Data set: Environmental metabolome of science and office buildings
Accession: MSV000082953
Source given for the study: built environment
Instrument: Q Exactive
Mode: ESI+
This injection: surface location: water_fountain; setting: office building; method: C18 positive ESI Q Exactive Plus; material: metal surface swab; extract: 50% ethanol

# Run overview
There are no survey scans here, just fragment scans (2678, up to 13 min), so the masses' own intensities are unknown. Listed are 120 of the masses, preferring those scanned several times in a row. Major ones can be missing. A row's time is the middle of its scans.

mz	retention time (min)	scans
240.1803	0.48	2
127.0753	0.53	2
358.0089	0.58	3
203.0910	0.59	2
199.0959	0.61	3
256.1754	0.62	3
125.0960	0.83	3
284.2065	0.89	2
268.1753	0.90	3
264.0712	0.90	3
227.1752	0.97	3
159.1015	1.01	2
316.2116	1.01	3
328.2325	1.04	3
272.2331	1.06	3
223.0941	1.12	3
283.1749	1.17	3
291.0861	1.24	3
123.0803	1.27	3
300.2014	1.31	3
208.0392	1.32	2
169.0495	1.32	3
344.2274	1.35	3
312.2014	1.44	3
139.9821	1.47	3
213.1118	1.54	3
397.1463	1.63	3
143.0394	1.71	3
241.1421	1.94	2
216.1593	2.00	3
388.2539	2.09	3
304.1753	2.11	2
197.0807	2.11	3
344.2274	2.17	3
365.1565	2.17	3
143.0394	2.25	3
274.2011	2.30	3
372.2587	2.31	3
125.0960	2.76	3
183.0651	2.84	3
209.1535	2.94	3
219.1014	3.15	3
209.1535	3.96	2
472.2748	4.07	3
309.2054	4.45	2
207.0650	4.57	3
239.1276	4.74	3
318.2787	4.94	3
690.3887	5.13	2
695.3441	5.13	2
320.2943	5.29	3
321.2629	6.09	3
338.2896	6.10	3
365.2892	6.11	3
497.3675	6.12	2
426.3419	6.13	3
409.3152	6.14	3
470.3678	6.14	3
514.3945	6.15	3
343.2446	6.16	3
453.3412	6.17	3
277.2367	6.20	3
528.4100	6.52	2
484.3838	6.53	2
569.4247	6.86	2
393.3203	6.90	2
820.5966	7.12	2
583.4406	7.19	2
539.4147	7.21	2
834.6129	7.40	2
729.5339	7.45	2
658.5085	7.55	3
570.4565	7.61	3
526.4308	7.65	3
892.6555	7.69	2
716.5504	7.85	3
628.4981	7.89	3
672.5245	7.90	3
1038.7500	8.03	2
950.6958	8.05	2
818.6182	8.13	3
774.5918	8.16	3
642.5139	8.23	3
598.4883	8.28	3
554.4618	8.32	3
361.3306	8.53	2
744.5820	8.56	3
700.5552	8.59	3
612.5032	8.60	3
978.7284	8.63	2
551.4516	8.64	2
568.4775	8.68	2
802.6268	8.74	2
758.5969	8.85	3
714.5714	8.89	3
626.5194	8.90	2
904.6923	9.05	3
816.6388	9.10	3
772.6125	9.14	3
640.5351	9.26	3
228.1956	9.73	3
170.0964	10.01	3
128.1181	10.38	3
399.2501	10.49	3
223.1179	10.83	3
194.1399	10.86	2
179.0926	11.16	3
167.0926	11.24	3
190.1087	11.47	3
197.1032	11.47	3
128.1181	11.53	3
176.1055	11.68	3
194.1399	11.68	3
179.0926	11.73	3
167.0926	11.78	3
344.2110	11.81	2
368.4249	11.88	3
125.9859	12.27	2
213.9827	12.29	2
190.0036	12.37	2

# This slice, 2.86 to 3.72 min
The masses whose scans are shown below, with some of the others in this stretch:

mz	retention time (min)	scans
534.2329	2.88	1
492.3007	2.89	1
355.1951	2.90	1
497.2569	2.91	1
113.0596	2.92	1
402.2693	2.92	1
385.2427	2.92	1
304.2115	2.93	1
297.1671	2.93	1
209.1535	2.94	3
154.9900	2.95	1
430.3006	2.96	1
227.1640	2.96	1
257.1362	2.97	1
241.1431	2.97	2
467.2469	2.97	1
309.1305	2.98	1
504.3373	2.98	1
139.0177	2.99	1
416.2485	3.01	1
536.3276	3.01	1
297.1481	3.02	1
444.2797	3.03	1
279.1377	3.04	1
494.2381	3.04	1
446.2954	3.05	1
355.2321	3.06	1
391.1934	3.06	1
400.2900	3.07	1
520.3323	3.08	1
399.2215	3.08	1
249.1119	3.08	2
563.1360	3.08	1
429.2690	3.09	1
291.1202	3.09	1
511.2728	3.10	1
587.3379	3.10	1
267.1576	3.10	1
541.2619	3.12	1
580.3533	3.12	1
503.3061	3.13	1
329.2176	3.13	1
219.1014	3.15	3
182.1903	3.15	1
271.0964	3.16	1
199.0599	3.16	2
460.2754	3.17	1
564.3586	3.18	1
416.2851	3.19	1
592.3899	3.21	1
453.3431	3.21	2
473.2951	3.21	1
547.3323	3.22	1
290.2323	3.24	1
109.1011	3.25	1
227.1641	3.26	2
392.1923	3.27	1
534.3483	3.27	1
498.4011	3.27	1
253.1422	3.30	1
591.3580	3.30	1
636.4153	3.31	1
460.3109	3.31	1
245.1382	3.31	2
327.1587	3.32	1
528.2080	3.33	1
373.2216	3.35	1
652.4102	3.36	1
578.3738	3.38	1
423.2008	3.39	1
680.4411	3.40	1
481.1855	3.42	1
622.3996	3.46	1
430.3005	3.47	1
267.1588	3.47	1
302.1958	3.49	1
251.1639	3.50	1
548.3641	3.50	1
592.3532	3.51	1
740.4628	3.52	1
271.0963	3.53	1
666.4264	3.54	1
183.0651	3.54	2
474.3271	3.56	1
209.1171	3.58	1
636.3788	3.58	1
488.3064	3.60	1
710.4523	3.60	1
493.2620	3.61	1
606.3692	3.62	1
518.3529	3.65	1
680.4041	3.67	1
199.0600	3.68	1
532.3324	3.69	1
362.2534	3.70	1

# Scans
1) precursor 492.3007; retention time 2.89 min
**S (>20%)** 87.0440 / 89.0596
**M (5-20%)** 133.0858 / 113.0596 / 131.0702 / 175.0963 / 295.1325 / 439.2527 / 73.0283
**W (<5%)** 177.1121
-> Tentatively OCCOCCOCCOCCOCCOOCCOCCOCCOCCOCCO or a related isomer (C20H42O12, [M+NH4]+).
Ranked candidates for C20H42O12 [M+NH4]+: OCCOCCOCCOCCOCCOOCCOCCOCCOCCOCCO, p=0.20 | something else, p=0.80
Annotated peaks: 73.0283: C3H5O2+ | 87.0440: C4H7O2+ | 89.0596: C4H9O2+ | 113.0596: C6H9O2+ | 131.0702: C6H11O3+ | 175.0963: C8H15O4+ | 177.1121: C8H17O4+ | 439.2527: C20H39O10+ (2 H2O + NH3 lost)

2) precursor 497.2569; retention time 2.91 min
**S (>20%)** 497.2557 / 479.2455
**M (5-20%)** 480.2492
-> Appears at about the same time as scan 1, and the two masses fit one molecule, C20H42O12, as [M+NH4]+ there and [M+Na]+ here. Tentatively OCCOCCOCCOCCOCCOOCCOCCOCCOCCOCCO or a related isomer (C20H42O12, [M+Na]+). Likely class: Organooxygen compounds. Another ion of the same compound would help confirm this.
Annotated peaks: 479.2455: C20H40NaO11+ (H2O lost) | 497.2557: precursor

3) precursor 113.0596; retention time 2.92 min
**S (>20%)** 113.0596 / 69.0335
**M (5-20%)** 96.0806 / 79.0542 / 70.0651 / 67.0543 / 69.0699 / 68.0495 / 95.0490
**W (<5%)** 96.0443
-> Precursor loses CH2O2 to 67.0543. By mass alone: 95.0490 C6H7O+, 79.0542 C6H7+, 69.0699 C5H9+, 69.0335 C4H5O+, 68.0495 C4H6N+, 67.0543 C5H7+.

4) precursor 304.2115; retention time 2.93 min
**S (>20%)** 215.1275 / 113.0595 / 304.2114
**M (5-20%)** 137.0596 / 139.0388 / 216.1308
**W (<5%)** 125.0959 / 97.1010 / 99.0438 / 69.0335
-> Likely formula C15H30NO5 ([M]+, ion C15H30NO5+). A better scan would help confirm this.
Ranked candidates for C15H30NO5 [M]+: C[N+](C)(CCO)CCOC(=O)CCCCCCCC(=O)O (in silico), p=0.13 | something else, p=0.87
Annotated peaks: 113.0595: C6H9O2+ | 125.0959: C8H13O+ | 137.0596: C8H9O2+ | 139.0388: C7H7O3+ | 215.1275: C11H19O4+ (C4H11NO lost) | 304.2114: precursor

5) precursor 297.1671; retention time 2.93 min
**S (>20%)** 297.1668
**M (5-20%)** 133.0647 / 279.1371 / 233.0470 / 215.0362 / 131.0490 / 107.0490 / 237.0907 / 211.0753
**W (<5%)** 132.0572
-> Ion formula probably C14H26NaO5+. A better scan would help confirm this.

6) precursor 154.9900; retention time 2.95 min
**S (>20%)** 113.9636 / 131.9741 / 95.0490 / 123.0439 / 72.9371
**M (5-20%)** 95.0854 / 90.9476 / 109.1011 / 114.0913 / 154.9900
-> Probably not a sample metabolite as such: iron adduct ion, FeC4H7N2O+.

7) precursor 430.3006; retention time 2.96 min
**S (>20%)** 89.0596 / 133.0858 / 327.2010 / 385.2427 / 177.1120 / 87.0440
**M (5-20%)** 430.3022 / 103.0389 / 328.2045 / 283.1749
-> Ion formula probably C19H44NO9+.
Ranked candidates for C19H40O9 [M+NH4]+: CC(C)OCCOCCOCCOCCOCCOCCOCCOCCO, p=0.12 | CCCOCCOCCOCCOCCOCCOCCOCCOCCO, p=0.04 | something else, p=0.84
Annotated peaks: 87.0440: C4H7O2+ | 89.0596: C4H9O2+ | 103.0389: C4H7O3+ | 177.1120: C8H17O4+ | 283.1749: C12H27O7+ | 327.2010: C14H31O8+ | 385.2427: C17H37O9+ (C2H7N lost) | 430.3022: precursor

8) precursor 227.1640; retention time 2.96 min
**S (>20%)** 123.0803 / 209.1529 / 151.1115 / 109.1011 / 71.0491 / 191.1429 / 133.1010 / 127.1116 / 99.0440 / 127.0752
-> Likely formula C13H22O3 ([M+H]+, ion C13H23O3+).
Ranked candidates for C13H22O3 [M+H]+: 6,6-dimethyl-2,5,10-undecanetrione, CC(=O)CCCC(C)(C)C(=O)CCC(C)=O, p=0.16 | something else, p=0.84
Annotated peaks: 71.0491: C4H7O+ | 99.0440: C5H7O2+ | 109.1011: C8H13+ | 123.0803: C8H11O+ | 127.0752: C7H11O2+ | 127.1116: C8H15O+ | 151.1115: C10H15O+ (C3H8O2 lost) | 191.1429: C13H19O+ (2 H2O lost) | 209.1529: C13H21O2+ (H2O lost)

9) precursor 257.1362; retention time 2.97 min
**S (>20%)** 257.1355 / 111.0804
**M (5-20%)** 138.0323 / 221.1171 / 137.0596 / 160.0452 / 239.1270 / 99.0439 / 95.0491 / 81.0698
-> Tentatively the lipid MG 8:0;O (C11H22O5, [M+Na]+). Another ion of the same compound would help confirm this.
Annotated peaks: 81.0698: C6H9+ | 95.0491: C6H7O+ | 99.0439: C5H7O2+ | 111.0804: C7H11O+ | 137.0596: C8H9O2+ | 257.1355: precursor

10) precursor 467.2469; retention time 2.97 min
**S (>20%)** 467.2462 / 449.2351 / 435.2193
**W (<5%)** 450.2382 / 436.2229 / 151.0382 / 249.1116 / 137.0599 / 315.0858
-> Ion formula probably C20H36N4NaO7+. Another ion of the same compound would help confirm this.

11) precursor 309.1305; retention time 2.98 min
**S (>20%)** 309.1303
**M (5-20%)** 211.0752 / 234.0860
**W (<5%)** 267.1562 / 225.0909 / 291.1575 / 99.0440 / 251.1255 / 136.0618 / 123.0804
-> Likely formula C14H22O6 ([M+Na]+, ion C14H22NaO6+). A better scan would help confirm this.
Ranked candidates for C14H22O6 [M+Na]+: COc1cc(CCCO)cc(OC)c1OC(CO)CO, p=0.46 | something else, p=0.54
Annotated peaks: 99.0440: C5H7O2+ | 123.0804: C8H11O+ | 234.0860: C11H15NaO4+• | 251.1255: C12H20NaO4+ (C2H2O2 lost) | 309.1303: precursor

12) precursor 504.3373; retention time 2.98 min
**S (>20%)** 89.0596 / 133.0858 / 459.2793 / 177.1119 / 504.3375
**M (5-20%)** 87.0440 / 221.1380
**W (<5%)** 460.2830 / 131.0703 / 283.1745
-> Tentatively CCOCCOCCOCCOCCOCCOCCOCCOCCOCCOCCO (C22H46O11, [M+NH4]+). Likely class: Organooxygen compounds.
Ranked candidates for C22H46O11 [M+NH4]+: CCOCCOCCOCCOCCOCCOCCOCCOCCOCCOCCO, p=0.64 | OCCOCCOCCOCCOCCCCOCCOCCOCCOCCOCCO, p=0.03 | something else, p=0.33
Annotated peaks: 87.0440: C4H7O2+ | 89.0596: C4H9O2+ | 177.1119: C8H17O4+ | 221.1380: C10H21O5+ | 459.2793: C20H43O11+ (C2H7N lost) | 504.3375: precursor

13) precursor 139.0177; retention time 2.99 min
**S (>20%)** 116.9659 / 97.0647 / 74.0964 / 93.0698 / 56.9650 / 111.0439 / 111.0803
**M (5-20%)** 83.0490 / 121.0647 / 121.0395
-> Unassigned.

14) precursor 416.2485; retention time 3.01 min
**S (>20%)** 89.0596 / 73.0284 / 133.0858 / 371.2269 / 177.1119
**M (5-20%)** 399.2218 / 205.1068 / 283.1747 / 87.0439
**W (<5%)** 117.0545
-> Likely formula C17H34O10 ([M+NH4]+, ion C17H38NO10+).
Ranked candidates for C17H34O10 [M+NH4]+: O=COCCOCCOCCOCCOCCOCCOCCOCCO (in silico), p=0.21 | something else, p=0.79
Annotated peaks: 73.0284: C3H5O2+ | 87.0439: C4H7O2+ | 89.0596: C4H9O2+ | 117.0545: C5H9O3+ | 177.1119: C8H17O4+ | 205.1068: C9H17O5+ | 283.1747: C12H27O7+ | 371.2269: C16H35O9+ (CH3NO lost) | 399.2218: C17H35O10+ (NH3 lost)

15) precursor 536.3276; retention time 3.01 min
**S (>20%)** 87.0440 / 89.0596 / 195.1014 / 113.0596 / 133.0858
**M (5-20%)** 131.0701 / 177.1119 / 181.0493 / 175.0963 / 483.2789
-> Likely formula C22H46O13 ([M+NH4]+, ion C22H50NO13+).
Annotated peaks: 87.0440: C4H7O2+ | 89.0596: C4H9O2+ | 113.0596: C6H9O2+ | 131.0701: C6H11O3+ | 175.0963: C8H15O4+ | 177.1119: C8H17O4+ | 181.0493: C9H9O4+ | 195.1014: C11H15O3+ | 483.2789: C22H43O11+ (2 H2O + NH3 lost)

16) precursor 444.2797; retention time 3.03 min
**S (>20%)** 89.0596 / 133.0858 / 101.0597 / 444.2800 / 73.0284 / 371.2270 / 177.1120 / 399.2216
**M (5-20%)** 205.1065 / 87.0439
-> Likely formula C19H38O10 ([M+NH4]+, ion C19H42NO10+).
Ranked candidates for C19H38O10 [M+NH4]+: CCOC(=O)CCOCCOCCOCCOCCOCCOCCOCCO, p=0.43 | OCCOCCOCCOCCOCCOCCOCCOCCOCC1CO1, p=0.05 | something else, p=0.52
Annotated peaks: 73.0284: C3H5O2+ | 87.0439: C4H7O2+ | 89.0596: C4H9O2+ | 101.0597: C5H9O2+ | 177.1120: C8H17O4+ | 205.1065: C9H17O5+ | 371.2270: C16H35O9+ (C3H7NO lost) | 399.2216: C17H35O10+ (C2H7N lost) | 444.2800: precursor

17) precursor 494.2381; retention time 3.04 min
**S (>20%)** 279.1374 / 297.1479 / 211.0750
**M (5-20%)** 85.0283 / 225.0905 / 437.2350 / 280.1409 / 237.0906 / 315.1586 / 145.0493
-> Likely formula C25H32O9 ([M+NH4]+, ion C25H36NO9+). Some main peaks are unassigned, so the spectrum may be mixed.

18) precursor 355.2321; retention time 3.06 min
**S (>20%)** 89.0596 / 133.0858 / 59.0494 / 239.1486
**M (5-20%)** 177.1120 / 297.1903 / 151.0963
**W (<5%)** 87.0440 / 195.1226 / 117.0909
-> Likely formula C16H34O8 ([M+H]+, ion C16H35O8+).
Ranked candidates for C16H34O8 [M+H]+: COCCOCCOCCOCCOCCOCCOCCOC, p=0.23 | COCCOCCOCCOCCOCCOCCOCCCO, p=0.05 | something else, p=0.72
Annotated peaks: 59.0494: C3H7O+ | 87.0440: C4H7O2+ | 89.0596: C4H9O2+ | 117.0909: C6H13O2+ | 151.0963: C6H15O4+ | 177.1120: C8H17O4+ | 195.1226: C8H19O5+ | 239.1486: C10H23O6+ | 297.1903: C13H29O7+ (C3H6O lost)

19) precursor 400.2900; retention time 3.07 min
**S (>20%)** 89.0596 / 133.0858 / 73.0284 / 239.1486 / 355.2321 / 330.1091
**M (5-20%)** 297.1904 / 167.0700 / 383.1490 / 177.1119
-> Ion formula probably C18H42NO8+.
Annotated peaks: 73.0284: C3H5O2+ | 89.0596: C4H9O2+ | 167.0700: C9H11O3+ | 177.1119: C8H17O4+ | 239.1486: C10H23O6+ | 297.1904: C13H29O7+ | 355.2321: C16H35O8+ (C2H7N lost)

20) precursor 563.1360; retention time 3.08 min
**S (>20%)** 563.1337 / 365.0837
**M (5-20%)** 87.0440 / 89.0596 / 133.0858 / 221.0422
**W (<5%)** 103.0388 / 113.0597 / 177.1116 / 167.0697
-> Tentatively COc1cc(C(=O)OCC2OC(Oc3c(OC)cc(C(=O)O)cc3OC)C(O)C(O)C2O)cc(OC)c1O or a related isomer (C24H28O14, [M+Na]+).
Ranked candidates for C24H28O14 [M+Na]+: COc1cc(C(=O)OCC2OC(Oc3c(OC)cc(C(=O)O)cc3OC)C(O)C(O)C2O)cc(OC)c1O, p=0.40 | COc1cc(C(=O)OCC2OC(OC(=O)c3cc(OC)c(O)c(OC)c3)C(O)C(O)C2O)cc(OC)c1O, p=0.16 | something else, p=0.44
Annotated peaks: 87.0440: C4H7O2+ | 89.0596: C4H9O2+ | 103.0388: C4H7O3+ | 113.0597: C6H9O2+ | 167.0697: C9H11O3+ | 177.1116: C8H17O4+ | 221.0422: C9H10NaO5+ | 365.0837: C15H18NaO9+ | 563.1337: precursor

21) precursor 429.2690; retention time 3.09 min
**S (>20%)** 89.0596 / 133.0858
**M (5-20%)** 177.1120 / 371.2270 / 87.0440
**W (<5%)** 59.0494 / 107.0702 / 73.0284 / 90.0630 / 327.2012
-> Likely formula C19H40O10 ([M+H]+, ion C19H41O10+).
Ranked candidates for C19H40O10 [M+H]+: CC(O)COCCOCCOCCOCCOCCOCCOCCOCCO, p=0.13 | CC(CO)OCCOCCOCCOCCOCCOCCOCCOCCO (in silico), p=0.06 | OCCCOCCOCCOCCOCCOCCOCCOCCOCCO (in silico), p=0.04 | nonaethylene glycol monomethyl ether, COCCOCCOCCOCCOCCOCCOCCOCCOCCO, p=0.04 | something else, p=0.73
Annotated peaks: 59.0494: C3H7O+ | 87.0440: C4H7O2+ | 89.0596: C4H9O2+ | 177.1120: C8H17O4+ | 371.2270: C16H35O9+ (C3H6O lost)

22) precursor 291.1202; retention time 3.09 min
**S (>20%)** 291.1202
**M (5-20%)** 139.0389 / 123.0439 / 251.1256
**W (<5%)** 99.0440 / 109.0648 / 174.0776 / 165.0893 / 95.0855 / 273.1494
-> Likely formula C14H20O5 ([M+Na]+, ion C14H20NaO5+).
Annotated peaks: 95.0855: C7H11+ | 99.0440: C5H7O2+ | 109.0648: C7H9O+ | 123.0439: C7H7O2+ | 139.0389: C7H7O3+ | 165.0893: C8H14NaO2+ | 291.1202: precursor

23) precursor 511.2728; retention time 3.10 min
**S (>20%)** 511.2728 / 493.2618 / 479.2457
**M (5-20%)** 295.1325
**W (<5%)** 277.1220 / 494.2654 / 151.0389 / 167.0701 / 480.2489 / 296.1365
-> Precursor loses H2O to 493.2618, CH4O to 479.2457. By mass alone: 167.0701 C9H11O3+. Formula candidates: C22H40N4NaO8+ 0.12.

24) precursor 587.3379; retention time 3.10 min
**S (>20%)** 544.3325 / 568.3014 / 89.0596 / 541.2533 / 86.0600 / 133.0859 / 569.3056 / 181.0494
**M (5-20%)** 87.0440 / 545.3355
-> Precursor loses HNCO to 544.3325. By mass alone: 89.0596 C4H9O2+, 87.0440 C4H7O2+, 86.0600 C4H8NO+. Commonly read as 89.0596 (polyethylene glycol unit), though other structures fit.

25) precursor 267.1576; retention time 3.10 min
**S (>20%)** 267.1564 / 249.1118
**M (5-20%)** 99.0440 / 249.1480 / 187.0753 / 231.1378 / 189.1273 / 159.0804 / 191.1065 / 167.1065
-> Precursor loses H2O to 249.1480. By mass alone: 167.1065 C10H15O2+, 99.0440 C5H7O2+.

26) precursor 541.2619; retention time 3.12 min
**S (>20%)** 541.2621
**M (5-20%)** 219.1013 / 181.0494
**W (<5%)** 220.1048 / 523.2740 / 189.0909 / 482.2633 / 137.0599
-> Ion formula probably C22H46KO12+. Another ion of the same compound would help confirm this.
Annotated peaks: 137.0599: C8H9O2+ | 181.0494: C9H9O4+ | 189.0909: C12H13O2+ | 219.1013: C13H15O3+ | 541.2621: precursor

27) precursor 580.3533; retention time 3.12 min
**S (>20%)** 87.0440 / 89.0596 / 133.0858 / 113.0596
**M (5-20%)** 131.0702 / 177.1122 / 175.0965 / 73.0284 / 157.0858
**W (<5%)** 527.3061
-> Ion formula probably C24H54NO14+. Likely class: Organooxygen compounds.
Ranked candidates for C24H50O14 [M+NH4]+: OCCOCCOCCOCCOCCOCCOCCOCCOCCOCCOCCOCCOO, p=0.20 | OCCOCCOCCOCCOCCOCCOOCCOCCOCCOCCOCCOCCO, p=0.04 | something else, p=0.76
Annotated peaks: 73.0284: C3H5O2+ | 87.0440: C4H7O2+ | 89.0596: C4H9O2+ | 113.0596: C6H9O2+ | 131.0702: C6H11O3+ | 157.0858: C8H13O3+ | 175.0965: C8H15O4+ | 177.1122: C8H17O4+ | 527.3061: C24H47O12+ (2 H2O + NH3 lost)

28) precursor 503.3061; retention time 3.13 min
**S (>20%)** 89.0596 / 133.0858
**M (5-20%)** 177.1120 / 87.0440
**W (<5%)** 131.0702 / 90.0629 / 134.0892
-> Neutral formula C22H46O12 ([M+H]+); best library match undecaethylene glycol, SMILES C(COCCOCCOCCOCCOCCO)OCCOCCOCCOCCOCCO.
Annotated peaks: 87.0440: C4H7O2+ | 89.0596: C4H9O2+ | 131.0702: C6H11O3+ | 177.1120: C8H17O4+

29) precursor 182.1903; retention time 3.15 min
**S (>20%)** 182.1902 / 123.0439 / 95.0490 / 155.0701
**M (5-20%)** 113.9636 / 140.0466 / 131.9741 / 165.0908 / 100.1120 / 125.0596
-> Ion formula probably C12H24N+. Some main peaks are unassigned, so the spectrum may be mixed.

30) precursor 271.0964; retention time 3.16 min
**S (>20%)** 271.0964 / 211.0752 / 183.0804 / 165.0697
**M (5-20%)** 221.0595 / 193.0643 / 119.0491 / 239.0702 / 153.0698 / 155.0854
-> Tentatively COc1cc(C=Cc2ccc(O)c(C=O)c2)ccc1O or a related isomer (C16H14O4, [M+H]+). Likely class: Stilbenes.
Ranked candidates for C16H14O4 [M+H]+: COc1cc(C=Cc2ccc(O)c(C=O)c2)ccc1O, p=0.12 | COc1cc(C=Cc2ccc(O)cc2)cc(C=O)c1O (in silico), p=0.05 | something else, p=0.83
Annotated peaks: 119.0491: C8H7O+ | 153.0698: C12H9+ | 155.0854: C12H11+ | 165.0697: C13H9+ | 183.0804: C13H11O+ (C3H4O3 lost) | 193.0643: C14H9O+ (C2H6O3 lost) | 211.0752: C14H11O2+ (C2H4O2 lost) | 221.0595: C15H9O2+ | 239.0702: C15H11O3+ (CH4O lost) | 271.0964: precursor

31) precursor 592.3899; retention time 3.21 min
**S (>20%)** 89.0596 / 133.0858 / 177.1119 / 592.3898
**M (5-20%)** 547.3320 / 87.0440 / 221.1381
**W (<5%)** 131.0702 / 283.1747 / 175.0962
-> Likely formula C26H54O13 ([M+NH4]+, ion C26H58NO13+).
Ranked candidates for C26H54O13 [M+NH4]+: CCOCCOCCOCCOCCOCCOCCOCCOCCOCCOCCOCCOCCO, p=0.43 | OCCOCCOCCOCCOCCOCCCCOCCOCCOCCOCCOCCOCCO, p=0.05 | something else, p=0.52
Annotated peaks: 87.0440: C4H7O2+ | 89.0596: C4H9O2+ | 131.0702: C6H11O3+ | 177.1119: C8H17O4+ | 221.1381: C10H21O5+ | 547.3320: C24H51O13+ (C2H7N lost) | 592.3898: precursor

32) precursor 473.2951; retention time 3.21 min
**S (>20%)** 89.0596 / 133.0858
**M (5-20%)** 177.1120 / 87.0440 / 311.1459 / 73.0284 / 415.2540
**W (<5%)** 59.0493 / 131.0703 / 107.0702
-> Likely formula C21H44O11 ([M+H]+, ion C21H45O11+).
Annotated peaks: 59.0493: C3H7O+ | 73.0284: C3H5O2+ | 87.0440: C4H7O2+ | 89.0596: C4H9O2+ | 177.1120: C8H17O4+ | 415.2540: C18H39O10+ (C3H6O lost)

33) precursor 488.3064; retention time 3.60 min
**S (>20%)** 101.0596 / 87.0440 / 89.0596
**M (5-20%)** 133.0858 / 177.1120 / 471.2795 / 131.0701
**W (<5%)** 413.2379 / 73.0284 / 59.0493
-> Likely formula C21H42O11 ([M+NH4]+, ion C21H46NO11+).
Annotated peaks: 87.0440: C4H7O2+ | 89.0596: C4H9O2+ | 101.0596: C5H9O2+ | 131.0701: C6H11O3+ | 177.1120: C8H17O4+ | 471.2795: C21H43O11+ (NH3 lost)

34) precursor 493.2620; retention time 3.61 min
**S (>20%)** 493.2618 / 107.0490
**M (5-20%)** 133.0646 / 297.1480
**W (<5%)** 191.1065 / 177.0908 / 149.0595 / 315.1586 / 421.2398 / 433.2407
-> Elutes with scan 33, and together they fit one molecule, C21H42O11, as [M+NH4]+ there and [M+Na]+ here. That would make the ion C21H42NaO11+.
Annotated peaks: 107.0490: C7H7O+ | 133.0646: C9H9O+ | 149.0595: C9H9O2+ | 177.0908: C11H13O2+ | 191.1065: C12H15O2+ | 421.2398: C18H38NaO9+ (C3H4O2 lost) | 433.2407: C19H38NaO9+ (C2H4O2 lost) | 493.2618: precursor

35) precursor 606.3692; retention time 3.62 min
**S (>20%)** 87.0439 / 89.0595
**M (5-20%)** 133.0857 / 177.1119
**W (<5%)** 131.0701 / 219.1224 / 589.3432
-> Likely formula C26H52O14 ([M+NH4]+, ion C26H56NO14+).
Ranked candidates for C26H52O14 [M+NH4]+: CC(=O)OCCOCCOCCOCCOCCOCCOCCOCCOCCOCCOCCOCCO (in silico), p=0.23 | something else, p=0.77
Annotated peaks: 87.0439: C4H7O2+ | 89.0595: C4H9O2+ | 131.0701: C6H11O3+ | 177.1119: C8H17O4+

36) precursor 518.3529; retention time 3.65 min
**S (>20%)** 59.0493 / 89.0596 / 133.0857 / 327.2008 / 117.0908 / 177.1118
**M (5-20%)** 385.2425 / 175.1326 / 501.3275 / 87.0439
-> Likely formula C23H48O11 ([M+NH4]+, ion C23H52NO11+).
Ranked candidates for C23H48O11 [M+NH4]+: CC(CO)OCC(C)OCC(C)OCCOCCOCCOCCOCCOCCOCCO (in silico), p=0.16 | something else, p=0.84
Annotated peaks: 59.0493: C3H7O+ | 87.0439: C4H7O2+ | 89.0596: C4H9O2+ | 117.0908: C6H13O2+ | 175.1326: C9H19O3+ | 177.1118: C8H17O4+ | 327.2008: C14H31O8+ | 385.2425: C17H37O9+ | 501.3275: C23H49O11+ (NH3 lost)

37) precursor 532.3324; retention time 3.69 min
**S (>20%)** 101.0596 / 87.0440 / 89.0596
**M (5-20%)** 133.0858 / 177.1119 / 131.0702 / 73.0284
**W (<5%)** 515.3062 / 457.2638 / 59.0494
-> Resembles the [M+NH4]+ spectrum of undecaethylene glycol (OCCOCCOCCOCCOCCOCCOCCOCCOCCOCCOCCO, m/z 520.3328); the precursor differs by +C. Likely C23H46O12, observed as [M+NH4]+. The formula is firmer than the structure.
Annotated peaks: 87.0440: C4H7O2+ | 89.0596: C4H9O2+ | 101.0596: C5H9O2+ | 131.0702: C6H11O3+ | 177.1119: C8H17O4+ | 515.3062: C23H47O12+ (NH3 lost)

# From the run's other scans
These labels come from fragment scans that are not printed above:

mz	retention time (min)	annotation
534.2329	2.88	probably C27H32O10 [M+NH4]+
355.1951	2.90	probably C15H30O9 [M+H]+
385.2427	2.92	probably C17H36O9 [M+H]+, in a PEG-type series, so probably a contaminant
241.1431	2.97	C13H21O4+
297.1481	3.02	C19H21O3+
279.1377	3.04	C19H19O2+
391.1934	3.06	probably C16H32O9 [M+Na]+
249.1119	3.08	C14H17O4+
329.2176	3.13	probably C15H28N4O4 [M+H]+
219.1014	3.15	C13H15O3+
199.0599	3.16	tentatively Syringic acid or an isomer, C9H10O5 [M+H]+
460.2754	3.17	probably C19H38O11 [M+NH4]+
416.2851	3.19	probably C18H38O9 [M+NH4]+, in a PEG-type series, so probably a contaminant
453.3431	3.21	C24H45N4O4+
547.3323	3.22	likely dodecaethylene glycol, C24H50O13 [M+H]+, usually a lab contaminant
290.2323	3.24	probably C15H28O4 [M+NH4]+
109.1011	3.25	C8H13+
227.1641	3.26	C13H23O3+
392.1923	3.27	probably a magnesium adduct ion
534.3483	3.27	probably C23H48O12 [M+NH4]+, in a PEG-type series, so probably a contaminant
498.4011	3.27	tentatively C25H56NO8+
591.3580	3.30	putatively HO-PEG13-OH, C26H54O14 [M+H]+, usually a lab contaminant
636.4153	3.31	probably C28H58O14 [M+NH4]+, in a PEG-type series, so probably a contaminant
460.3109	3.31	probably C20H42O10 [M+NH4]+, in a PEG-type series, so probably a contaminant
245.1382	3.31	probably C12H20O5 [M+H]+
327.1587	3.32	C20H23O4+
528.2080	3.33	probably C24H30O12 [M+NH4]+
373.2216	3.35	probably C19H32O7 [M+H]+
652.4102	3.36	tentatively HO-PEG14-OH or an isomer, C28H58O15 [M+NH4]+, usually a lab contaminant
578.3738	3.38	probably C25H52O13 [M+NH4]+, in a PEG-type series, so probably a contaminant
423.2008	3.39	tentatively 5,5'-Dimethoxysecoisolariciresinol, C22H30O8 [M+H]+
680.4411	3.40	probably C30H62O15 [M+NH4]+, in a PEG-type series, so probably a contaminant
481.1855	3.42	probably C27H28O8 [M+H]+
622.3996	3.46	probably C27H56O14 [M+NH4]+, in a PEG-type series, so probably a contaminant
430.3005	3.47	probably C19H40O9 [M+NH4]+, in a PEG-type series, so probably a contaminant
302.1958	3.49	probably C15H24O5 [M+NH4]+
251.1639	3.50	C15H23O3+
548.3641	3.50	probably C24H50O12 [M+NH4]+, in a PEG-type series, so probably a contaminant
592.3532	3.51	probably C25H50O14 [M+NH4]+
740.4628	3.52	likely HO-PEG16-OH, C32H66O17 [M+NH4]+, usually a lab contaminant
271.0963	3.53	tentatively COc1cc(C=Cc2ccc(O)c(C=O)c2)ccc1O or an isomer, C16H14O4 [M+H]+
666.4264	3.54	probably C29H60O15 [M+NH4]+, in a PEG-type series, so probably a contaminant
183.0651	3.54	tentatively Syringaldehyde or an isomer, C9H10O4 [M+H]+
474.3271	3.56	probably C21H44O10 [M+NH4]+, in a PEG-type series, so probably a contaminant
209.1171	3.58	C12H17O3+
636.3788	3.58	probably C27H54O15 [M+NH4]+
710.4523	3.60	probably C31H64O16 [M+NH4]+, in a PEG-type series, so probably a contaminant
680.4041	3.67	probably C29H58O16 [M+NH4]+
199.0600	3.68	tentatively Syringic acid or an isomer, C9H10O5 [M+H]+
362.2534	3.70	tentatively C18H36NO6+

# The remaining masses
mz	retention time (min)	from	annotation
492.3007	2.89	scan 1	tentatively OCCOCCOCCOCCOCCOOCCOCCOCCOCCOCCO or an isomer, C20H42O12 [M+NH4]+, usually a lab contaminant
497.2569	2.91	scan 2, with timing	probably [M+Na]+ of the molecule that gives 492.3007 (tentatively OCCOCCOCCOCCOCCOOCCOCCOCCOCCOCCO or an isomer), usually a lab contaminant
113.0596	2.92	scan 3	unknown
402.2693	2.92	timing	probably [M+NH4]+ of the molecule that gives 385.2427 (C17H36O9), in a PEG-type series, so probably a contaminant
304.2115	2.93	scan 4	probably C15H30NO5 [M]+
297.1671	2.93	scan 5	tentatively C14H26NaO5+
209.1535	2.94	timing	probably [M+H-H2O]+ of the molecule that gives 227.1640 (C13H22O3)
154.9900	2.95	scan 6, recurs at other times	probably an iron adduct ion (perhaps background, or a peak's tail)
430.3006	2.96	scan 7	tentatively C19H44NO9+, in a PEG-type series, so probably a contaminant
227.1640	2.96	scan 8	probably C13H22O3 [M+H]+
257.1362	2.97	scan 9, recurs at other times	tentatively MG 8:0;O, C11H22O5 [M+Na]+ (perhaps background, or a peak's tail)
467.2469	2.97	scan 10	tentatively C20H36N4NaO7+
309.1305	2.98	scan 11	probably C14H22O6 [M+Na]+
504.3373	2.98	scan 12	tentatively CCOCCOCCOCCOCCOCCOCCOCCOCCOCCOCCO, C22H46O11 [M+NH4]+, usually a lab contaminant
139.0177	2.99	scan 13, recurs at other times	unknown (perhaps background, or a peak's tail)
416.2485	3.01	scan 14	probably C17H34O10 [M+NH4]+
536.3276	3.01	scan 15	probably C22H46O13 [M+NH4]+, in a PEG-type series, so probably a contaminant
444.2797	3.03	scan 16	probably C19H38O10 [M+NH4]+, in a PEG-type series, so probably a contaminant
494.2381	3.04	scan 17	probably C25H32O9 [M+NH4]+ (the spectrum may be mixed)
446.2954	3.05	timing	probably [M+NH4]+ of the molecule that gives 429.2690 (C19H40O10), in a PEG-type series, so probably a contaminant
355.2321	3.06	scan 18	probably C16H34O8 [M+H]+
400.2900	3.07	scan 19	tentatively C18H42NO8+
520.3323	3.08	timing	probably [M+NH4]+ of the molecule that gives 503.3061 (putatively undecaethylene glycol), usually a lab contaminant
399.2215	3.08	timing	probably [M+H]+ of the molecule that gives 416.2485 (C17H34O10)
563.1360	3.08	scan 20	tentatively COc1cc(C(=O)OCC2OC(Oc3c(OC)cc(C(=O)O)cc3OC)C(O)C(O)C2O)cc(OC)c1O or an isomer, C24H28O14 [M+Na]+
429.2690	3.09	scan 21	probably C19H40O10 [M+H]+, in a PEG-type series, so probably a contaminant
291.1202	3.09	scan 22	probably C14H20O5 [M+Na]+
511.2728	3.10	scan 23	unknown
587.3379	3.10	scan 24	unknown
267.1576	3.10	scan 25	unknown
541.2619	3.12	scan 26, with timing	probably [M+K]+ of the molecule that gives 503.3061 (putatively undecaethylene glycol), usually a lab contaminant
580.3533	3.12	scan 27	tentatively C24H54NO14+, in a PEG-type series, so probably a contaminant
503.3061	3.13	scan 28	putatively undecaethylene glycol, C22H46O12 [M+H]+, usually a lab contaminant
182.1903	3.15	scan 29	tentatively C12H24N+ (the spectrum may be mixed)
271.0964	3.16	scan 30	tentatively COc1cc(C=Cc2ccc(O)c(C=O)c2)ccc1O or an isomer, C16H14O4 [M+H]+
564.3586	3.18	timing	probably [M+NH4]+ of the molecule that gives 547.3323 (likely dodecaethylene glycol), usually a lab contaminant
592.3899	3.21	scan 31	probably C26H54O13 [M+NH4]+, in a PEG-type series, so probably a contaminant
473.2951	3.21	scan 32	probably C21H44O11 [M+H]+, in a PEG-type series, so probably a contaminant
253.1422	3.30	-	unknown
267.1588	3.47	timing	probably [M+H-H2O]+ of the molecule that gives 302.1958 (C15H24O5)
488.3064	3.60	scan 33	probably C21H42O11 [M+NH4]+, in a PEG-type series, so probably a contaminant
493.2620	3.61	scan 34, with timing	probably [M+Na]+ of the molecule that gives 488.3064 (C21H42O11), in a PEG-type series, so probably a contaminant
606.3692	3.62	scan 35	probably C26H52O14 [M+NH4]+, in a PEG-type series, so probably a contaminant
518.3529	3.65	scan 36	probably C23H48O11 [M+NH4]+, in a PEG-type series, so probably a contaminant
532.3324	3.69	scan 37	probably C23H46O12 [M+NH4]+, in a PEG-type series, so probably a contaminant

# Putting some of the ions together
- At 2.89 min, 2 masses probably come from one molecule, tentatively OCCOCCOCCOCCOCCOOCCOCCOCCOCCOCCO or an isomer (C20H42O12), usually a lab contaminant: 492.3007 [M+NH4]+ and 497.2569 [M+Na]+.
- At 2.92 min, 2 masses probably come from one molecule, C17H36O9, in a PEG-type series, so probably a contaminant: 385.2427 [M+H]+ and 402.2693 [M+NH4]+.
- At 2.96 min, 2 masses probably come from one molecule, C13H22O3: 227.1640 [M+H]+ and 209.1535 [M+H-H2O]+.
- At 3.01 min, 2 masses probably come from one molecule, C17H34O10: 416.2485 [M+NH4]+ and 399.2215 [M+H]+.
- At 3.09 min, 2 masses probably come from one molecule, C19H40O10, in a PEG-type series, so probably a contaminant: 429.2690 [M+H]+ and 446.2954 [M+NH4]+.
- At 3.13 min, 3 masses probably come from one molecule, putatively undecaethylene glycol (C22H46O12), usually a lab contaminant: 503.3061 [M+H]+, 520.3323 [M+NH4]+ and 541.2619 [M+K]+.
- At 3.22 min, 2 masses probably come from one molecule, likely dodecaethylene glycol (C24H50O13), usually a lab contaminant: 547.3323 [M+H]+ and 564.3586 [M+NH4]+.
- At 3.49 min, 2 masses probably come from one molecule, C15H24O5: 302.1958 [M+NH4]+ and 267.1588 [M+H-H2O]+.
- At 3.60 min, 2 masses probably come from one molecule, C21H42O11, in a PEG-type series, so probably a contaminant: 488.3064 [M+NH4]+ and 493.2620 [M+Na]+.